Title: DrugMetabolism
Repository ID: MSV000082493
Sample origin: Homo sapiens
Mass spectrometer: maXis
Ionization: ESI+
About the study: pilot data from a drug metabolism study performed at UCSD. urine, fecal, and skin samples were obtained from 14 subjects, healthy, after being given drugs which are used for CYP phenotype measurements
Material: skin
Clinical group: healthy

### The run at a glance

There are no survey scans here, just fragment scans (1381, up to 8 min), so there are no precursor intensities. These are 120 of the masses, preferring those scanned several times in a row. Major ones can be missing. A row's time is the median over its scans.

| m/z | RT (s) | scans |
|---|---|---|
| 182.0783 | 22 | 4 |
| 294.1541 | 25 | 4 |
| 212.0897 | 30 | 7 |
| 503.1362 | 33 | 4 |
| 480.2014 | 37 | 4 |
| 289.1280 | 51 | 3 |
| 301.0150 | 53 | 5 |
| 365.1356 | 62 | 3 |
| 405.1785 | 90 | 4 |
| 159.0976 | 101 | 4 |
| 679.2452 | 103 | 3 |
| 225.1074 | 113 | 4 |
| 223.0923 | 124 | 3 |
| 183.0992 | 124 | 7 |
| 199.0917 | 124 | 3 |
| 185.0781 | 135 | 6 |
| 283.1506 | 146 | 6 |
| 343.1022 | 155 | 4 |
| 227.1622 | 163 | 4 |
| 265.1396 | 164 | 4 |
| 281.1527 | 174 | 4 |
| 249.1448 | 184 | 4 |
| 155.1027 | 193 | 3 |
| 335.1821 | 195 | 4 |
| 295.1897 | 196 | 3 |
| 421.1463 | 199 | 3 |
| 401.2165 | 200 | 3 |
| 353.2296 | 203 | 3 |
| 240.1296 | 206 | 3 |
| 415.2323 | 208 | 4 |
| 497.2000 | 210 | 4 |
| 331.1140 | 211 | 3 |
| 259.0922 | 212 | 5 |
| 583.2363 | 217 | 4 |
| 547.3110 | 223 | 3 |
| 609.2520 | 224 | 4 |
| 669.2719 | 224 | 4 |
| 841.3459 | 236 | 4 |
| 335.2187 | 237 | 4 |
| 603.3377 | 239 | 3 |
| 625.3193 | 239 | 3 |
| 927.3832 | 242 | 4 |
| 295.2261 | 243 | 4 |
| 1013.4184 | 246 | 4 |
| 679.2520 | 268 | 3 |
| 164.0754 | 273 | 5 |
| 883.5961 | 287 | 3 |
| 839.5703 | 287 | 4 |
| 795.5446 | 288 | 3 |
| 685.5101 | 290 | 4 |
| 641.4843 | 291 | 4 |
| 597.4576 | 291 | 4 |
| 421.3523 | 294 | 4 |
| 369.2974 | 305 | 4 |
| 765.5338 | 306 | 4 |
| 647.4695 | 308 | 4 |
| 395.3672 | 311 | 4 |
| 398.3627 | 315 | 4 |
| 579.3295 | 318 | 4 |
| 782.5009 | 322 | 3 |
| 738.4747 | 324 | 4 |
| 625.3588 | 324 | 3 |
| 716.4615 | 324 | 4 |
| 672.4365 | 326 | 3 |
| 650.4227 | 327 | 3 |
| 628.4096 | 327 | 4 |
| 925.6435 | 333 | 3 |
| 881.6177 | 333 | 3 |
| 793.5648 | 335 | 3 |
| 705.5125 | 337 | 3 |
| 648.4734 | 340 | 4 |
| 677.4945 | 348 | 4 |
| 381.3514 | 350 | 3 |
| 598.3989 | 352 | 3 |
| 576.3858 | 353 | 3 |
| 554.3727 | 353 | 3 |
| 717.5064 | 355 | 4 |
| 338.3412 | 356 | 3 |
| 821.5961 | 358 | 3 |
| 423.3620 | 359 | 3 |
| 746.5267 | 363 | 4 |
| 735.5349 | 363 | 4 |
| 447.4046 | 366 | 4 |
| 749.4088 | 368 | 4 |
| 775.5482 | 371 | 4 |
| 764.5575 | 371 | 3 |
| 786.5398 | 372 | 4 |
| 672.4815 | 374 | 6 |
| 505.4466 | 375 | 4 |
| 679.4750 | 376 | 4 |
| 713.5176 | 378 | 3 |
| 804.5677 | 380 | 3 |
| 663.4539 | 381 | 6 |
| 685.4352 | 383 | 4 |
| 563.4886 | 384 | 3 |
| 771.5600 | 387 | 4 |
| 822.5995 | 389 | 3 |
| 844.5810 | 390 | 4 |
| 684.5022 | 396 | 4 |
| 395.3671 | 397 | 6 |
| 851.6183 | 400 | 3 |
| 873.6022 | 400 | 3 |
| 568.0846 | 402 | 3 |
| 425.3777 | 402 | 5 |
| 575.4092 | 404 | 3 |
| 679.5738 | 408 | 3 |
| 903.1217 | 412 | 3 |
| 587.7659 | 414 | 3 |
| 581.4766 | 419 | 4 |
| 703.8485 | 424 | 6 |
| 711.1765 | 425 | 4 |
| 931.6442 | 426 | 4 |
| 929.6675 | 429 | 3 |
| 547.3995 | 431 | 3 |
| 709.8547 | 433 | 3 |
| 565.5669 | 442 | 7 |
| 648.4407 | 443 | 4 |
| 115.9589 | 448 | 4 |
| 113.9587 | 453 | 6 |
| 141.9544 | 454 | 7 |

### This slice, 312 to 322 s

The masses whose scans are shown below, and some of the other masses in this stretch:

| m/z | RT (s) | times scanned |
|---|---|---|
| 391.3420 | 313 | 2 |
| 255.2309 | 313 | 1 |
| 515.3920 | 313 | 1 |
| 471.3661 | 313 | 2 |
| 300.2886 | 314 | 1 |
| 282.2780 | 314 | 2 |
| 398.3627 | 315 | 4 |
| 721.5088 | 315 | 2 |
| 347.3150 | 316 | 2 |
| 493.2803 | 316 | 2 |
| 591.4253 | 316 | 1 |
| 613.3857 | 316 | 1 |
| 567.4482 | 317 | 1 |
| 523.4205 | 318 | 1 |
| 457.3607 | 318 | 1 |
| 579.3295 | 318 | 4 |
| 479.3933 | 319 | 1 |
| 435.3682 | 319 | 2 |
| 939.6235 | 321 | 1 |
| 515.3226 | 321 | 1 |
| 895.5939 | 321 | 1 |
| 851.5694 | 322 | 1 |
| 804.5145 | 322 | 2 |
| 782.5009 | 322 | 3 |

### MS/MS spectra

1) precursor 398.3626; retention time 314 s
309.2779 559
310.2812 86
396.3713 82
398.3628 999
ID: Tentative composition C24H48NO3+. A better scan would help confirm this.
Fragment ions:
398.3628 C24H48NO3+ (precursor)
309.2779 C20H37O2+

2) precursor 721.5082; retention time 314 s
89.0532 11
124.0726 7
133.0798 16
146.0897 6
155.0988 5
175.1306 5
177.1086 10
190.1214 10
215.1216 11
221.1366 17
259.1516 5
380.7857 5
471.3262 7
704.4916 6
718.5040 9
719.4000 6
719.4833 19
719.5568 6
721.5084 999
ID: Tentative composition C36H74NaO12+. Another ion of the same compound would help confirm this.

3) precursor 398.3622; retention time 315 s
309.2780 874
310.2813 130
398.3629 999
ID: [M]+ of C24H48NO3; a weak lead is CCCCCCCCC=CCCCCCCCC(=O)OCC[N+](C)(C)CCO or something close to it. Likely class: Fatty Acyls.
Fragment ions:
398.3629 C24H48NO3+ (precursor)
309.2780 C20H37O2+

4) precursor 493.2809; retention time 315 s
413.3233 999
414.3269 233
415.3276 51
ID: [M+Na]+ of C22H46O8S; a weak lead is CCCCCCCCCCCCCCOCCOCCOCCOCCOS(=O)(=O)O or something close to it. Likely class: Organic sulfuric acids and derivatives.
Fragment ions:
413.3233 C22H46NaO5+

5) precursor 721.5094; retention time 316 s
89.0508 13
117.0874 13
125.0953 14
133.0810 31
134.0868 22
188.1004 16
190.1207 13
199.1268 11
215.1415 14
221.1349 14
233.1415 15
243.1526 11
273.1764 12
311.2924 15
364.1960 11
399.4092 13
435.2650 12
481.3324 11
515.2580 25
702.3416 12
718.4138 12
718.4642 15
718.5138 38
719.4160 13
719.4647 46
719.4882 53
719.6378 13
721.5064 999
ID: Tentative composition C36H74NaO12+. Another ion of the same compound would help confirm this.

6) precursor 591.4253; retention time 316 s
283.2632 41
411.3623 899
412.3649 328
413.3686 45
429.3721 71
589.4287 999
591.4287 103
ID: Ion C35H59O7+, likely [M+H]+ of C35H58O7; structure open.
Candidates for C35H58O7 [M+H]+, with the chance of each:
0.47 CCC(CCC(C)C1CCC2C3C(=O)C=C4CC(OC5OC(CO)C(O)C(O)C5O)CCC4(C)C3CCC12C)C(C)C
0.53 not listed
Fragment ions:
591.4287 C35H59O7+ (precursor)
429.3721 C29H49O2+
411.3623 C29H47O+
283.2632 C18H35O2+

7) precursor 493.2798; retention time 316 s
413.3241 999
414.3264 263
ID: [M+Na]+ of C22H46O8S; probably CCCCCCCCCCCCCCOCCOCCOCCOCCOS(=O)(=O)O or a near isomer. Likely class: Organic sulfuric acids and derivatives.
Fragment ions:
413.3241 C22H46NaO5+

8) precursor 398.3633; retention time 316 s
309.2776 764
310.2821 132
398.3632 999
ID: [M]+ of C24H48NO3; a weak lead is CCCCCCCCC=CCCCCCCCC(=O)OCC[N+](C)(C)CCO or something close to it. Likely class: Fatty Acyls.
Fragment ions:
398.3632 C24H48NO3+ (precursor)
309.2776 C20H37O2+

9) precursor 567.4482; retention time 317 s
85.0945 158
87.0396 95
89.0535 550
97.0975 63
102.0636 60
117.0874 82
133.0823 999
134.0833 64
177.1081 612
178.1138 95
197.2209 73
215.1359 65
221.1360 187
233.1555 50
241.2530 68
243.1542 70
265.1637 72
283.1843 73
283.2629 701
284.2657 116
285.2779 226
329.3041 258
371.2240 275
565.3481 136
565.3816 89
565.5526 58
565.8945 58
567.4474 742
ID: Ion C30H63O9+, likely [M+H]+ of C30H62O9; structure open. Much of the strong signal is not assigned to this ion.

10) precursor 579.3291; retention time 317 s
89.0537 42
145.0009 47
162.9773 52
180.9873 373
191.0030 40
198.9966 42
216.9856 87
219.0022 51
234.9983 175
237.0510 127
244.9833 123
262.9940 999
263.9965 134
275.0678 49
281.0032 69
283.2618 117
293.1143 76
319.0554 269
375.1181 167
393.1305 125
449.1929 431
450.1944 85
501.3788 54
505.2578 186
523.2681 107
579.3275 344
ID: Ion C28H52O10P+, likely [M+H]+ of C28H51O10P; structure open. Another ion of the same compound would help confirm this.
Fragment ions:
579.3275 C28H52O10P+ (precursor)
523.2681 C24H44O10P+
505.2578 C24H42O9P+
449.1929 C20H34O9P+
393.1305 C16H26O9P+
283.2618 C18H35O2+
281.0032 C8H10O9P+
244.9833 C8H6O7P+
234.9983 C7H8O7P+
219.0022 C7H8O6P+
180.9873 C4H6O6P+
162.9773 C4H4O5P+

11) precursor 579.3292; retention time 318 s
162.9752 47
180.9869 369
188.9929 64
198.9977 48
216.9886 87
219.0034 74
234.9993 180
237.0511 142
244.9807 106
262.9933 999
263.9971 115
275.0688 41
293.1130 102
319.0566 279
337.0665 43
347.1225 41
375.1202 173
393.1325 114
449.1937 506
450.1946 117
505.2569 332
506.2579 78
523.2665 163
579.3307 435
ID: Tentative composition C28H52O10P+.
Fragment ions:
579.3307 C28H52O10P+ (precursor)
523.2665 C24H44O10P+
505.2569 C24H42O9P+
449.1937 C20H34O9P+
393.1325 C16H26O9P+
347.1225 C15H24O7P+
337.0665 C12H18O9P+
262.9933 C8H8O8P+
219.0034 C7H8O6P+
216.9886 C7H6O6P+
198.9977 C4H8O7P+
188.9929 C6H6O5P+
180.9869 C4H6O6P+

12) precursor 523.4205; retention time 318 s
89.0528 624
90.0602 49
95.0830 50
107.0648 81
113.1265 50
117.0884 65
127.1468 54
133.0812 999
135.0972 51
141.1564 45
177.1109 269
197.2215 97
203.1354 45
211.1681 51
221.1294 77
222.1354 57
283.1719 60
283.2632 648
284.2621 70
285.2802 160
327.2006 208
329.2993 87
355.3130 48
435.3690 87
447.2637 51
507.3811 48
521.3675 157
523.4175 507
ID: Ion C28H59O8+, likely [M+H]+ of C28H58O8; structure open.

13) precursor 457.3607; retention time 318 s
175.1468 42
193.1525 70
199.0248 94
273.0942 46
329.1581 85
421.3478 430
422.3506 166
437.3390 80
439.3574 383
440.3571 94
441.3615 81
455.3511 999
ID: Tentative composition C30H47O3+. What was isolated is the M+2 isotope of that ion.

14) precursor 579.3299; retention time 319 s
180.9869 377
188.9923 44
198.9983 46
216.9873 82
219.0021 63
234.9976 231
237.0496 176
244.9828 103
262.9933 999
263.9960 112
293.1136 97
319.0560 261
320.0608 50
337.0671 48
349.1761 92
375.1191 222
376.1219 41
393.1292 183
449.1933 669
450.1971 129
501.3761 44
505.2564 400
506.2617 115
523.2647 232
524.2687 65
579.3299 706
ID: Tentative composition C28H52O10P+.
Fragment ions:
579.3299 C28H52O10P+ (precursor)
523.2647 C24H44O10P+
505.2564 C24H42O9P+
449.1933 C20H34O9P+
393.1292 C16H26O9P+
349.1761 C16H30O6P+
337.0671 C12H18O9P+
262.9933 C8H8O8P+
244.9828 C8H6O7P+
237.0496 C8H14O6P+
234.9976 C7H8O7P+
219.0021 C7H8O6P+
216.9873 C7H6O6P+
198.9983 C4H8O7P+
188.9923 C6H6O5P+
180.9869 C4H6O6P+

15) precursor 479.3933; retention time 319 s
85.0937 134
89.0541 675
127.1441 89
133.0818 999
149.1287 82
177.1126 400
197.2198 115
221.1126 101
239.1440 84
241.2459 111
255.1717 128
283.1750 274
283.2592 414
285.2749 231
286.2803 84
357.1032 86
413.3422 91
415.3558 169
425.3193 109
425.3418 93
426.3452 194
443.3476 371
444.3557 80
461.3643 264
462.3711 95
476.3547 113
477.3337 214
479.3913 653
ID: Ion C26H55O7+, likely [M+H]+ of C26H54O7; structure open. Much of the strong signal is not assigned to this ion.

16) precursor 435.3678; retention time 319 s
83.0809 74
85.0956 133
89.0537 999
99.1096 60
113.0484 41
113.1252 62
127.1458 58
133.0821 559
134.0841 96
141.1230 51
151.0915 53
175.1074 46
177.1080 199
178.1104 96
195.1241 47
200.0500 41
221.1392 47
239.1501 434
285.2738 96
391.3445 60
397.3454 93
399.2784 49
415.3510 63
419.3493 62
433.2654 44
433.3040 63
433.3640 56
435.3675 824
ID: Tentative composition C24H51O6+. Much of the strong signal is not assigned to this ion.

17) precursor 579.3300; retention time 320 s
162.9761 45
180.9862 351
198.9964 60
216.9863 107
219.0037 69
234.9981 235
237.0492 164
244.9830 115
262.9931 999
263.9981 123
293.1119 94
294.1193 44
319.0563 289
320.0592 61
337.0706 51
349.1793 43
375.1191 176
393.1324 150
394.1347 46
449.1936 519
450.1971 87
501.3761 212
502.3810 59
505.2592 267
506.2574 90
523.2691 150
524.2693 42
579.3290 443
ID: Tentative composition C28H52O10P+.
Fragment ions:
579.3290 C28H52O10P+ (precursor)
523.2691 C24H44O10P+
505.2592 C24H42O9P+
449.1936 C20H34O9P+
393.1324 C16H26O9P+
349.1793 C16H30O6P+
293.1119 C12H22O6P+
262.9931 C8H8O8P+
244.9830 C8H6O7P+
237.0492 C8H14O6P+
234.9981 C7H8O7P+
219.0037 C7H8O6P+

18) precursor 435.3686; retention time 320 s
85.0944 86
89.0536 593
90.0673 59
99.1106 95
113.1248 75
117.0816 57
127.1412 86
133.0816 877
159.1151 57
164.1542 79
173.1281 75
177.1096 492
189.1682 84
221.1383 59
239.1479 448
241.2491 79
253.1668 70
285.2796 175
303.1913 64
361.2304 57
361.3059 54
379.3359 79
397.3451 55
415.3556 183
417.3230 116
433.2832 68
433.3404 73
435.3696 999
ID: Tentative composition C24H51O6+.

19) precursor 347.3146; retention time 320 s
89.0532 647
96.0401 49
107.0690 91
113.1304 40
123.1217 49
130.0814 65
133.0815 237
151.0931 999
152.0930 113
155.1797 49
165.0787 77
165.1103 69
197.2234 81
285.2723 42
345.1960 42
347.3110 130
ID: Ion C20H43O4+, likely [M+H]+ of C20H42O4; structure open. Much of the strong signal is not assigned to this ion.

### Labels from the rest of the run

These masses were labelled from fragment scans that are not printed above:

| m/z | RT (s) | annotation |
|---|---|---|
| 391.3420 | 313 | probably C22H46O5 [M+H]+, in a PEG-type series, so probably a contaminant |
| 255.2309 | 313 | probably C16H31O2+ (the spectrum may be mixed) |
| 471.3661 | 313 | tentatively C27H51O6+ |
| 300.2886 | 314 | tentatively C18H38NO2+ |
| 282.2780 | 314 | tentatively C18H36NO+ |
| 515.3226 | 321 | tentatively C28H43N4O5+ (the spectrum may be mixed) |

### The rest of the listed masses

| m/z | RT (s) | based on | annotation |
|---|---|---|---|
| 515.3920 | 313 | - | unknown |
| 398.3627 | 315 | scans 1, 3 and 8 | tentatively CCCCCCCCC=CCCCCCCCC(=O)OCC[N+](C)(C)CCO or an isomer, C24H48NO3 [M]+, usually a lab contaminant |
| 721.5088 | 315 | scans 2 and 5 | tentatively C36H74NaO12+ |
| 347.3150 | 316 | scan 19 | probably C20H42O4 [M+H]+ (the spectrum may be mixed), in a PEG-type series, so probably a contaminant |
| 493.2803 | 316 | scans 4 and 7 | likely CCCCCCCCCCCCCCOCCOCCOCCOCCOS(=O)(=O)O or an isomer, C22H46O8S [M+Na]+, usually a lab contaminant |
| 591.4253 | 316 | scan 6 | probably C35H58O7 [M+H]+ |
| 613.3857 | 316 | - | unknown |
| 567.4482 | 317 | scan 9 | probably C30H62O9 [M+H]+ (the spectrum may be mixed), in a PEG-type series, so probably a contaminant |
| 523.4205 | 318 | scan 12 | probably C28H58O8 [M+H]+, in a PEG-type series, so probably a contaminant |
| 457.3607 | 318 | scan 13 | perhaps an isotope peak of C30H47O3+ |
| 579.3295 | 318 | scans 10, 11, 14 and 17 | probably C28H51O10P [M+H]+ |
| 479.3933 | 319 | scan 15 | probably C26H54O7 [M+H]+ (the spectrum may be mixed), in a PEG-type series, so probably a contaminant |
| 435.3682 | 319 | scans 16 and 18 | tentatively C24H51O6+ (the spectrum may be mixed), in a PEG-type series, so probably a contaminant |
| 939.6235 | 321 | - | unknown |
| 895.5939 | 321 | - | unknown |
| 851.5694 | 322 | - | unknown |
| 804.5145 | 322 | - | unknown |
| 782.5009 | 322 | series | likely a PEG-type polymer or detergent, one of a series with steps of C2H4O |